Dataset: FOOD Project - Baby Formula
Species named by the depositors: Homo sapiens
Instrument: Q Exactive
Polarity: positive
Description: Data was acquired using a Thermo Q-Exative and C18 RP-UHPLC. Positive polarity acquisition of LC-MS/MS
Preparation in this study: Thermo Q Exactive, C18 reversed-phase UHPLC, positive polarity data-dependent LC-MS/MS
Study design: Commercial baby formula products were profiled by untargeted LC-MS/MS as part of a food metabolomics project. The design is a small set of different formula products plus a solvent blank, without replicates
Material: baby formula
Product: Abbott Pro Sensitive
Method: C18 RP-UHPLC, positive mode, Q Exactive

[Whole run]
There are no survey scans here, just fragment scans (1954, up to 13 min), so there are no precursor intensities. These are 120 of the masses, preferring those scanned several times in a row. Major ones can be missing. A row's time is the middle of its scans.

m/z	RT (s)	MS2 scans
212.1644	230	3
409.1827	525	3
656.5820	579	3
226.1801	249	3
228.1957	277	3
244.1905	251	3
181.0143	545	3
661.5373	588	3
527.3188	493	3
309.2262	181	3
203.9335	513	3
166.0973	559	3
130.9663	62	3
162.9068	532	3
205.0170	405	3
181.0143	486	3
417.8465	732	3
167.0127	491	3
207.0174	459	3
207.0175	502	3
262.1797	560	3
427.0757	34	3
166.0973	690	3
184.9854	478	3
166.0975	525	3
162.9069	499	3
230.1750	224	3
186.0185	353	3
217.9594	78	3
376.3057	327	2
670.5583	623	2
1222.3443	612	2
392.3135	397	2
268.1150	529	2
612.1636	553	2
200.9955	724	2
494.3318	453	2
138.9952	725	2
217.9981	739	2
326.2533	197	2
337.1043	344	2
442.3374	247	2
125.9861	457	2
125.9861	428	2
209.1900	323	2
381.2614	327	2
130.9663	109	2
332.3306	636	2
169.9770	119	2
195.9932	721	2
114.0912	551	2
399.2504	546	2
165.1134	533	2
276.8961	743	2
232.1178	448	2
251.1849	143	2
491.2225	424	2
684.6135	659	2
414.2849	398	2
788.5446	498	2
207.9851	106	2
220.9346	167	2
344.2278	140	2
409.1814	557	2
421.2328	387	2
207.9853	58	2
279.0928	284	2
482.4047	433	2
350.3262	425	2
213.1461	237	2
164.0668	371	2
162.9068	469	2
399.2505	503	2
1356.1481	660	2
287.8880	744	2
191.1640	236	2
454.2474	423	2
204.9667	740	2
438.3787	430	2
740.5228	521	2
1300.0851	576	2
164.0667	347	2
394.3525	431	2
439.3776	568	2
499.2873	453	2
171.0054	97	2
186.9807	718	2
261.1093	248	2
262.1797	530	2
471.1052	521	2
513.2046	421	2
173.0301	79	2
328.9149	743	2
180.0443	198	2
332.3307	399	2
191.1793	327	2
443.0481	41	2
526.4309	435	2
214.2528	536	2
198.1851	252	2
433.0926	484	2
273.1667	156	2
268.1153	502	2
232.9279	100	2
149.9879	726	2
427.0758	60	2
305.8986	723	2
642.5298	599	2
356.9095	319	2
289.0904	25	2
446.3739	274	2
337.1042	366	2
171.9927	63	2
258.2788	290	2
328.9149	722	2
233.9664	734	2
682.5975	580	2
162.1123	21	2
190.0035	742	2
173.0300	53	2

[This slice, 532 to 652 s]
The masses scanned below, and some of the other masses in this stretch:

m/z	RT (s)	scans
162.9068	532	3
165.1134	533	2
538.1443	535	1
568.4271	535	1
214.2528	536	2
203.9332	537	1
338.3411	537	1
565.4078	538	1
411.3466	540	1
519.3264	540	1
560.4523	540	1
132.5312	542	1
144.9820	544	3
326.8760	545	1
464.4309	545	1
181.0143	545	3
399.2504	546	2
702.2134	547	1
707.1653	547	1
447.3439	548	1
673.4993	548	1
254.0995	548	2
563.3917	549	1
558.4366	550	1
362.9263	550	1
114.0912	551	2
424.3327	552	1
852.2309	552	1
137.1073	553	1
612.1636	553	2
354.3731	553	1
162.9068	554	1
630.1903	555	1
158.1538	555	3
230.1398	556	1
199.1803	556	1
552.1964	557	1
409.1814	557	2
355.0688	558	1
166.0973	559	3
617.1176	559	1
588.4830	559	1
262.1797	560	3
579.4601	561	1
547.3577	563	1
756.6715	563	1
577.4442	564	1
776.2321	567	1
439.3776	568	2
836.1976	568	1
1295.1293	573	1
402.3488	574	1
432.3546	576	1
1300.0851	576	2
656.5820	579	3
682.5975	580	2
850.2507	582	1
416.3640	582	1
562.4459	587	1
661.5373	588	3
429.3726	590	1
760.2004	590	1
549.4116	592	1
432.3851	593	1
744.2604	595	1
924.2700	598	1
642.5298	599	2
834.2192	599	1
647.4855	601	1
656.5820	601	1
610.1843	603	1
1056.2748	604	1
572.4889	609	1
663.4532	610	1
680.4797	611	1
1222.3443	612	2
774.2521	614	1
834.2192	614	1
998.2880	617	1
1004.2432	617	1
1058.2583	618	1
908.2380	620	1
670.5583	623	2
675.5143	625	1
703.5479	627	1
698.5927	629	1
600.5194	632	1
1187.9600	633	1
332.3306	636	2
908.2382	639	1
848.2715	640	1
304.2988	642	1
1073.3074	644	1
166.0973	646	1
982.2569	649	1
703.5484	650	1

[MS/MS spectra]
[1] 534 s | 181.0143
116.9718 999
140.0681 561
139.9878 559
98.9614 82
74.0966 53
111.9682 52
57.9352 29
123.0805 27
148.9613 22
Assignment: Reads as inorganic or metal-containing ion.

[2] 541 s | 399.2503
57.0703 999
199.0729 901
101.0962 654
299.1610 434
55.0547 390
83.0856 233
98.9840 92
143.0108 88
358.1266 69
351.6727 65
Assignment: Likely Tri(butoxyethyl)phosphate, CCCCOCCOP(=O)(OCCOCCCC)OCCOCCCC (C18H39O7P, [M+H]+). Likely class: Organic phosphoric acids and derivatives.
Chance of each structure for C18H39O7P [M+H]+:
- Tri(butoxyethyl)phosphate, CCCCOCCOP(=O)(OCCOCCCC)OCCOCCCC: 0.79
- something else: 0.21
Peak assignments:
- 55.0547 C4H7+
- 57.0703 C4H9+
- 83.0856 C6H11+
- 98.9840 H4O4P+
- 101.0962 C6H13O+
- 143.0108 C2H8O5P+
- 199.0729 C6H16O5P+
- 299.1610 C12H28O6P+

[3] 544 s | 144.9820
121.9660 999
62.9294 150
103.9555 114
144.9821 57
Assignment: Reads as inorganic or metal-containing ion.

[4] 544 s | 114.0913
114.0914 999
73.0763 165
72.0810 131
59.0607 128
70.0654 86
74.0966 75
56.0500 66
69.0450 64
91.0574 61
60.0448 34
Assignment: Ion C6H12NO+, likely [M+H]+ of C6H11NO; structure open.
Chance of each structure for C6H11NO [M+H]+:
- Caprolactam, OC1=NCCCCC1: 0.23
- 3-iminohexan-2-one, CCCC(=N)C(C)=O: 0.06
- something else: 0.71
Peak assignments:
- 56.0500 C3H6N+
- 60.0448 C2H6NO+
- 70.0654 C4H8N+
- 72.0810 C4H10N+
- 114.0914 precursor

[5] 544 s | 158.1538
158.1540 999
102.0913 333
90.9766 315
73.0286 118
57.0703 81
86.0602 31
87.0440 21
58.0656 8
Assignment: Ion formula probably C9H20NO+.

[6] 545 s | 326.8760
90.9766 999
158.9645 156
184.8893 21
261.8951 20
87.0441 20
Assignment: Likely salt cluster ion: C2H6O6Cl2Na4K+.

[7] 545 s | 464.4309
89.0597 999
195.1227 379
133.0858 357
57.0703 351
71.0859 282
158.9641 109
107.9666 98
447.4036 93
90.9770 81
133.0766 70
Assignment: [M+NH4]+ of C26H54O5; a weak lead is 2-[2-[2-(2-octadecoxyethoxy)ethoxy]ethoxy]ethanol, CCCCCCCCCCCCCCCCCCOCCOCCOCCOCCO or something close to it. Likely class: Organooxygen compounds.
Peak assignments:
- 57.0703 C4H9+
- 71.0859 C5H11+
- 195.1227 C8H19O5+
- 447.4036 C26H55O5+

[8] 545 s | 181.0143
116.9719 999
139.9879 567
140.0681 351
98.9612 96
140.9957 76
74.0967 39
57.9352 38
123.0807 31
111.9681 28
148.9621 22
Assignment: Reads as inorganic or metal-containing ion.

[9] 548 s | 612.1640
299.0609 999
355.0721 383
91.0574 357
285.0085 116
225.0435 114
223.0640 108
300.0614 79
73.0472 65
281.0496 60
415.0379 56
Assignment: Reads as siloxane background ion.

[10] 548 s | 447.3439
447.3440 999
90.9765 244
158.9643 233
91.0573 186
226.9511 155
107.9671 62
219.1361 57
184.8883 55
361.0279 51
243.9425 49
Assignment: Ion formula probably C26H48NaO4+. Another ion of the same compound would help confirm this.

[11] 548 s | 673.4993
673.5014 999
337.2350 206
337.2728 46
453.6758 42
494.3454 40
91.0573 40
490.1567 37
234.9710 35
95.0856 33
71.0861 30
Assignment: Fragments with one fitting formula: 95.0856 C7H11+, 71.0861 C5H11+.

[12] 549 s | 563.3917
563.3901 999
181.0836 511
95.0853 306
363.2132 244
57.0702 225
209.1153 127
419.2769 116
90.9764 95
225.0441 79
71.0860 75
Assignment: Ion formula probably C31H56NaO7+.
Peak assignments:
- 57.0702 C4H9+
- 71.0860 C5H11+
- 95.0853 C7H11+
- 181.0836 C8H14NaO3+
- 209.1153 C10H18NaO3+
- 363.2132 C19H32NaO5+
- 419.2769 C23H40NaO5+
- 563.3901 precursor

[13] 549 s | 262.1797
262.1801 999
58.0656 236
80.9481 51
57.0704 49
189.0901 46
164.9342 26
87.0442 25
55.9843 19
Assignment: Ion C16H24NO2+, likely [M+H]+ of C16H23NO2; structure open. A better scan would help confirm this.
Peak assignments:
- 57.0704 C4H9+
- 58.0656 C3H8N+
- 87.0442 C4H7O2+
- 189.0901 C12H13O2+
- 262.1801 precursor

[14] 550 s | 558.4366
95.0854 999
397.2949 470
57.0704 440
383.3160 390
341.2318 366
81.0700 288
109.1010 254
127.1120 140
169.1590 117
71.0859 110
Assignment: Ion formula probably C31H60NO7+.
Peak assignments:
- 57.0704 C4H9+
- 71.0859 C5H11+
- 81.0700 C6H9+
- 95.0854 C7H11+
- 109.1010 C8H13+
- 127.1120 C8H15O+
- 169.1590 C11H21O+
- 341.2318 C19H33O5+
- 383.3160 C23H43O4+
- 397.2949 C23H41O5+

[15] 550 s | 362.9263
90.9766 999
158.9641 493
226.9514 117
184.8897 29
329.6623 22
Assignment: Reads as salt cluster ion.

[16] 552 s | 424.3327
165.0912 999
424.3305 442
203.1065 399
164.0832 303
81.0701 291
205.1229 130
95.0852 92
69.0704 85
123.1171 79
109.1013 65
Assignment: Fragments with one fitting formula: 123.1171 C9H15+, 109.1013 C8H13+, 95.0852 C7H11+, 81.0701 C6H9+, 69.0704 C5H9+.

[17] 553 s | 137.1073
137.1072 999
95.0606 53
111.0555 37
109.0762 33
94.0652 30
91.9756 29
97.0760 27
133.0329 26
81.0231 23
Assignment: Ion C8H13N2+, likely [M+H]+ of C8H12N2; structure open.
Peak assignments:
- 94.0652 C6H8N+
- 95.0606 C5H7N2+
- 97.0760 C5H9N2+
- 109.0762 C6H9N2+
- 137.1072 precursor

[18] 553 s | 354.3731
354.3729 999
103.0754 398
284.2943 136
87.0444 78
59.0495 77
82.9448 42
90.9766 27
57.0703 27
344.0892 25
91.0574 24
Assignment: Ion formula probably C23H48NO+. The call may need more than this one scan.

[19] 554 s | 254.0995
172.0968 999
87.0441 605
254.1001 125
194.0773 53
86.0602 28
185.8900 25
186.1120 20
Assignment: [M+Na]+ of C10H17NO5; best candidate, uncertain: 2-[acetyl(2-acetyloxyethyl)amino]ethyl acetate, CC(=O)OCCN(CCOC(C)=O)C(C)=O. Likely class: Carboxylic acids and derivatives.
Chance of each structure for C10H17NO5 [M+Na]+:
- 2-[acetyl(2-acetyloxyethyl)amino]ethyl acetate, CC(=O)OCCN(CCOC(C)=O)C(C)=O: 0.65
- something else: 0.35
Peak assignments:
- 87.0441 C4H7O2+
- 172.0968 C8H14NO3+
- 254.1001 precursor

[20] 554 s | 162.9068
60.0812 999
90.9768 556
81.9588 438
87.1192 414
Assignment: Reads as inorganic or metal-containing ion. A better scan would help confirm this.

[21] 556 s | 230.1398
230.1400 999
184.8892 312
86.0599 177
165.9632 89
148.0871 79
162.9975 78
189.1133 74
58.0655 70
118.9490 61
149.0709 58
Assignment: Ion formula probably C12H16N5+. The call may need more than this one scan.

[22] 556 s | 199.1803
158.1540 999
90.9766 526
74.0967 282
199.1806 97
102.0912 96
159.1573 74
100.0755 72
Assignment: Ion formula probably C11H23N2O+.
Peak assignments:
- 74.0967 C4H12N+
- 100.0755 C5H10NO+
- 102.0912 C5H12NO+
- 158.1540 C9H20NO+
- 199.1806 precursor

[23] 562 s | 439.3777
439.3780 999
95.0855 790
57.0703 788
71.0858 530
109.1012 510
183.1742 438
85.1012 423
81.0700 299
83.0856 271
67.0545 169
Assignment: Ion C27H51O4+, likely [M+H-H2O]+ of C27H52O5; structure open. Likely class: Glycerolipids.
Peak assignments:
- 57.0703 C4H9+
- 67.0545 C5H7+
- 71.0858 C5H11+
- 81.0700 C6H9+
- 83.0856 C6H11+
- 85.1012 C6H13+
- 95.0855 C7H11+
- 109.1012 C8H13+
- 183.1742 C12H23O+
- 439.3780 precursor

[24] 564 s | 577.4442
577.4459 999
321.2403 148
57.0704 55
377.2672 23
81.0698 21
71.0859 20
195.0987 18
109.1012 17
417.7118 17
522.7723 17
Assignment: Ion C33H62NaO6+, likely [M+Na]+ of C33H62O6; structure open.
Peak assignments:
- 57.0704 C4H9+
- 71.0859 C5H11+
- 81.0698 C6H9+
- 109.1012 C8H13+
- 195.0987 C9H16NaO3+
- 321.2403 C18H34NaO3+
- 377.2672 C21H38NaO4+
- 577.4459 precursor

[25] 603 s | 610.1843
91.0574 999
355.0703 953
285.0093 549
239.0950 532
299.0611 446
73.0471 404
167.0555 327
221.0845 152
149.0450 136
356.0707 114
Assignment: Reads as siloxane background ion.

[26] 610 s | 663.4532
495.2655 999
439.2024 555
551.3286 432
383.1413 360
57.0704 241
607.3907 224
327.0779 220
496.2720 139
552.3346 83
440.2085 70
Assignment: [M+H]+, C42H63O4P, CC(C)(C)c1ccc(OP(=O)(Oc2ccc(C(C)(C)C)cc2C(C)(C)C)Oc2ccc(C(C)(C)C)cc2C(C)(C)C)c(C(C)(C)C)c1, Tris(2,4-di-tert-butylphenyl)phosphate [level 2]. Belongs to Organic phosphoric acids and derivatives.
Peak assignments:
- 327.0779 C18H16O4P+
- 383.1413 C22H24O4P+
- 439.2024 C26H32O4P+
- 495.2655 C30H40O4P+
- 496.2720 C30H41O4P+•
- 551.3286 C34H48O4P+
- 607.3907 C38H56O4P+

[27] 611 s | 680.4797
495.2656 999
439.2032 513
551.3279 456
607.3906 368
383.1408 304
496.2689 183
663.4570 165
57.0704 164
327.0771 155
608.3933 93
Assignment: Elutes with scan 26, and the two masses fit one molecule, C42H63O4P, as [M+H]+ there and [M+NH4]+ here. Likely Tris(2,4-di-tert-butylphenyl)phosphate, CC(C)(C)c1ccc(OP(=O)(Oc2ccc(C(C)(C)C)cc2C(C)(C)C)Oc2ccc(C(C)(C)C)cc2C(C)(C)C)c(C(C)(C)C)c1 (C42H63O4P, [M+NH4]+).
Chance of each structure for C42H63O4P [M+NH4]+:
- Tris(2,4-di-tert-butylphenyl)phosphate, CC(C)(C)c1ccc(OP(=O)(Oc2ccc(C(C)(C)C)cc2C(C)(C)C)Oc2ccc(C(C)(C)C)cc2C(C)(C)C)c(C(C)(C)C)c1: 0.86
- something else: 0.14
Peak assignments:
- 57.0704 C4H9+
- 327.0771 C18H16O4P+
- 383.1408 C22H24O4P+
- 439.2032 C26H32O4P+
- 495.2656 C30H40O4P+
- 551.3279 C34H48O4P+
- 607.3906 C38H56O4P+

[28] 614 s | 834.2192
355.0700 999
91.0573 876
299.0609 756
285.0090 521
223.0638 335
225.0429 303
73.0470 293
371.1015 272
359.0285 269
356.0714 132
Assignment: Reads as siloxane background ion.

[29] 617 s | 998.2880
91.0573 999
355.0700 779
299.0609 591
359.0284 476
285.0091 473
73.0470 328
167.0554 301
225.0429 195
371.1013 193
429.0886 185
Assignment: Reads as siloxane background ion.

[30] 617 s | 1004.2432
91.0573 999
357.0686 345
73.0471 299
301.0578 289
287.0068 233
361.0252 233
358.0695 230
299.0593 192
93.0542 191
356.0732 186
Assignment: Fragments with one fitting formula: 93.0542 C3H9O3+.

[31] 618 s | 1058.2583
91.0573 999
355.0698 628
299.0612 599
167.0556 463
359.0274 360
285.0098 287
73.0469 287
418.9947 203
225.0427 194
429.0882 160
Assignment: Reads as siloxane background ion.

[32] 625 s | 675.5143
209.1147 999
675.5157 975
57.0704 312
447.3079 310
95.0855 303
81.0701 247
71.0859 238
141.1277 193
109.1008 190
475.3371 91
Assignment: Fragments with one fitting formula: 141.1277 C9H17O+, 109.1008 C8H13+, 95.0855 C7H11+, 81.0701 C6H9+, 71.0859 C5H11+, 57.0704 C4H9+. Candidate ion formulas, none certain: C39H72NaO7+, score 0.15.

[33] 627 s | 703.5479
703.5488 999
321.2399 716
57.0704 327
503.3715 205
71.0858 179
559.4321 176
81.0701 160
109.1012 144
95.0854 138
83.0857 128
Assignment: Ion formula probably C41H76NaO7+.
Peak assignments:
- 57.0704 C4H9+
- 71.0858 C5H11+
- 81.0701 C6H9+
- 83.0857 C6H11+
- 95.0854 C7H11+
- 109.1012 C8H13+
- 321.2399 C18H34NaO3+
- 503.3715 C29H52NaO5+
- 559.4321 C33H60NaO5+
- 703.5488 precursor

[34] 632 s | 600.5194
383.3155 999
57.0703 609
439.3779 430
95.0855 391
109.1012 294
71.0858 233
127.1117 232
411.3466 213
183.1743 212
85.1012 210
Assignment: triacylglycerol; TG 32:0; C35H66O6; [M+NH4]+.
Peak assignments:
- 57.0703 C4H9+
- 71.0858 C5H11+
- 85.1012 C6H13+
- 95.0855 C7H11+
- 109.1012 C8H13+
- 127.1117 C8H15O+
- 183.1743 C12H23O+
- 383.3155 C23H43O4+
- 411.3466 C25H47O4+
- 439.3779 C27H51O4+

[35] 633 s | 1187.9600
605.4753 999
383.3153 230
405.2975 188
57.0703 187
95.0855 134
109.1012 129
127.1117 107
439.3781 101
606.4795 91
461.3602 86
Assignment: Elutes with scan 34, and together they fit one molecule, C35H66O6, as [M+NH4]+ there and [2M+Na]+ here. The ion is then C70H132NaO12+.
Peak assignments:
- 57.0703 C4H9+
- 95.0855 C7H11+
- 109.1012 C8H13+
- 127.1117 C8H15O+
- 383.3153 C23H43O4+
- 405.2975 C23H42NaO4+
- 439.3781 C27H51O4+

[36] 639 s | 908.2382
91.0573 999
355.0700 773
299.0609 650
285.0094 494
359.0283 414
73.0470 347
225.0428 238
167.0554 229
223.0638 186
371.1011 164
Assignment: Reads as siloxane background ion.

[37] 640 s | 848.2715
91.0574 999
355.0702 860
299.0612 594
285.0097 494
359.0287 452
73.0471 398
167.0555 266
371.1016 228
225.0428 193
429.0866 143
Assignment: Reads as siloxane background ion.

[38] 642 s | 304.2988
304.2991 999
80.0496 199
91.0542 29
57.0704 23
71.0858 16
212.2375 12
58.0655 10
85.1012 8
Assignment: [M]+ of C21H38N; a weak lead is Benzododecinium, CCCCCCCCCCCC[N+](C)(C)Cc1ccccc1 or something close to it.
Chance of each structure for C21H38N [M]+:
- Benzododecinium, CCCCCCCCCCCC[N+](C)(C)Cc1ccccc1: 0.39
- Cetylpyridinium, CCCCCCCCCCCCCCCC[n+]1ccccc1: 0.06
- something else: 0.55
Peak assignments:
- 57.0704 C4H9+
- 58.0655 C3H8N+
- 71.0858 C5H11+
- 80.0496 C5H6N+
- 85.1012 C6H13+
- 91.0542 C7H7+
- 212.2375 C14H30N+
- 304.2991 precursor

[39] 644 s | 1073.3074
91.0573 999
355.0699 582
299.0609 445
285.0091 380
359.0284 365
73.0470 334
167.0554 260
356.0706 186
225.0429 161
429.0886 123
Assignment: Reads as siloxane background ion.

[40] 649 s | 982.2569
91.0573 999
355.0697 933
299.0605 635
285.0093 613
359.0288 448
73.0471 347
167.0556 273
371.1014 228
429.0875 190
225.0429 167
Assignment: Reads as siloxane background ion.

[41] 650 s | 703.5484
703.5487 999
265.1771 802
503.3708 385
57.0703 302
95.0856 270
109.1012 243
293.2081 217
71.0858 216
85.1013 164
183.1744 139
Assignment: Ion formula probably C41H76NaO7+.
Peak assignments:
- 57.0703 C4H9+
- 71.0858 C5H11+
- 85.1013 C6H13+
- 95.0856 C7H11+
- 109.1012 C8H13+
- 183.1744 C12H23O+
- 265.1771 C14H26NaO3+
- 293.2081 C16H30NaO3+
- 503.3708 C29H52NaO5+
- 703.5487 precursor

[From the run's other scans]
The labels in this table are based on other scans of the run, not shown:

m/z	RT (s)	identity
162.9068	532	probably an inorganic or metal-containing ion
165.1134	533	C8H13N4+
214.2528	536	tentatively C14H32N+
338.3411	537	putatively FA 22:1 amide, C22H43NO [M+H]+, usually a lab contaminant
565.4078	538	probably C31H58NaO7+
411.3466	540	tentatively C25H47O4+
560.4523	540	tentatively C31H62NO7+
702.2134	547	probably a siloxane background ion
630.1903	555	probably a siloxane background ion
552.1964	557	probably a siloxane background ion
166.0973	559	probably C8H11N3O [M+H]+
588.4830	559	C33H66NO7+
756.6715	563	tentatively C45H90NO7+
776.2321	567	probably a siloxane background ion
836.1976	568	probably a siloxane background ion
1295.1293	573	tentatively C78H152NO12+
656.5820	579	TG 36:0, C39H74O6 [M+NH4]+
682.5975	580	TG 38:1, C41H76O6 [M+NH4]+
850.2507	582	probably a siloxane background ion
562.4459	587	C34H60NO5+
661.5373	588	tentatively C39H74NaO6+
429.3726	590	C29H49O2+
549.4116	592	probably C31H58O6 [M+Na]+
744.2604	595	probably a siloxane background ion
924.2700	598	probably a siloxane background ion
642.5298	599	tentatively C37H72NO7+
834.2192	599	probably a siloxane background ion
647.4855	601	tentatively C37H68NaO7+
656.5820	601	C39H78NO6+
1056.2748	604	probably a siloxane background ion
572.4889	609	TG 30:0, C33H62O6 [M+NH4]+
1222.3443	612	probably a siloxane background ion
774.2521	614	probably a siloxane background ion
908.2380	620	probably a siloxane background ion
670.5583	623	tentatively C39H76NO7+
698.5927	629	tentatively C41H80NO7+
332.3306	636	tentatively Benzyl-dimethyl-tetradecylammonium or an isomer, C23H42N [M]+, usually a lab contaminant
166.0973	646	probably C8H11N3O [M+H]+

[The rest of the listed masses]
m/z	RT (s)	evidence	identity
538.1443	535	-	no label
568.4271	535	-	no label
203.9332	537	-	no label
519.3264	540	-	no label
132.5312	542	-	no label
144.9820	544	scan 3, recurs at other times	probably an inorganic or metal-containing ion (perhaps background, or a peak's tail)
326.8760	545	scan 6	probably a salt cluster ion
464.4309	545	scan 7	tentatively 2-[2-[2-(2-octadecoxyethoxy)ethoxy]ethoxy]ethanol or an isomer, C26H54O5 [M+NH4]+, usually a lab contaminant
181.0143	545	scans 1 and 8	probably an inorganic or metal-containing ion
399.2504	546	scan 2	likely Tri(butoxyethyl)phosphate, C18H39O7P [M+H]+, usually a lab contaminant
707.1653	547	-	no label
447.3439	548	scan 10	tentatively C26H48NaO4+
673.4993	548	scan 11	no label
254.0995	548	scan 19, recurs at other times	tentatively 2-[acetyl(2-acetyloxyethyl)amino]ethyl acetate, C10H17NO5 [M+Na]+, usually a lab contaminant (perhaps background, or a peak's tail)
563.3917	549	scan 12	tentatively C31H56NaO7+
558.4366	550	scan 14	tentatively C31H60NO7+
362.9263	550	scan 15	probably a salt cluster ion
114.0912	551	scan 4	probably C6H11NO [M+H]+
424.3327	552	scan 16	no label
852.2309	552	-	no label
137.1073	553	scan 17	probably C8H12N2 [M+H]+
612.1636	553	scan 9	probably a siloxane background ion
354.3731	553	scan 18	tentatively C23H48NO+
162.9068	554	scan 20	probably an inorganic or metal-containing ion
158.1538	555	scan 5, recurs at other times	tentatively C9H20NO+ (perhaps background, or a peak's tail)
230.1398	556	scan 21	tentatively C12H16N5+
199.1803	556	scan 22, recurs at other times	tentatively C11H23N2O+ (perhaps background, or a peak's tail)
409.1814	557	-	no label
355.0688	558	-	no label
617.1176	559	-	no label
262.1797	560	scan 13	probably C16H23NO2 [M+H]+
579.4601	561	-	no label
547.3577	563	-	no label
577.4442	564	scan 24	probably C33H62O6 [M+Na]+
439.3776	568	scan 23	probably C27H52O5 [M+H-H2O]+
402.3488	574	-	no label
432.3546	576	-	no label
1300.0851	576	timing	probably [2M+Na]+ of the molecule that gives 656.5820 (TG 36:0)
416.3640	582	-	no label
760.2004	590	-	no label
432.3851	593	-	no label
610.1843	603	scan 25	probably a siloxane background ion
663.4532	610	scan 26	putatively Tris(2,4-di-tert-butylphenyl)phosphate, C42H63O4P [M+H]+, usually a lab contaminant
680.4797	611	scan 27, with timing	probably [M+NH4]+ of the molecule that gives 663.4532 (putatively Tris(2,4-di-tert-butylphenyl)phosphate), usually a lab contaminant
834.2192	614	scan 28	probably a siloxane background ion
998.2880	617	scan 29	probably a siloxane background ion
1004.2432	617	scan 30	no label
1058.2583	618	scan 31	probably a siloxane background ion
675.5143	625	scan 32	no label
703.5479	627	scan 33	tentatively C41H76NaO7+
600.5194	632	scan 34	TG 32:0, C35H66O6 [M+NH4]+
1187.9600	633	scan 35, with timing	probably [2M+Na]+ of the molecule that gives 600.5194 (TG 32:0)
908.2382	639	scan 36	probably a siloxane background ion
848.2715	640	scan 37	probably a siloxane background ion
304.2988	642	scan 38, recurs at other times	tentatively Benzododecinium or an isomer, C21H38N [M]+, usually a lab contaminant (perhaps background, or a peak's tail)
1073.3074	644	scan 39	probably a siloxane background ion
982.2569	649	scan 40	probably a siloxane background ion
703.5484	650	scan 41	tentatively C41H76NaO7+

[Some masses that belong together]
- At 579 s, 2 masses probably come from one molecule, TG 36:0 (C39H74O6): 656.5820 [M+NH4]+ and 1300.0851 [2M+Na]+.
- At 610 s, 2 masses probably come from one molecule, putatively Tris(2,4-di-tert-butylphenyl)phosphate (C42H63O4P), usually a lab contaminant: 663.4532 [M+H]+ and 680.4797 [M+NH4]+.
- At 632 s, 2 masses probably come from one molecule, TG 32:0 (C35H66O6): 600.5194 [M+NH4]+ and 1187.9600 [2M+Na]+.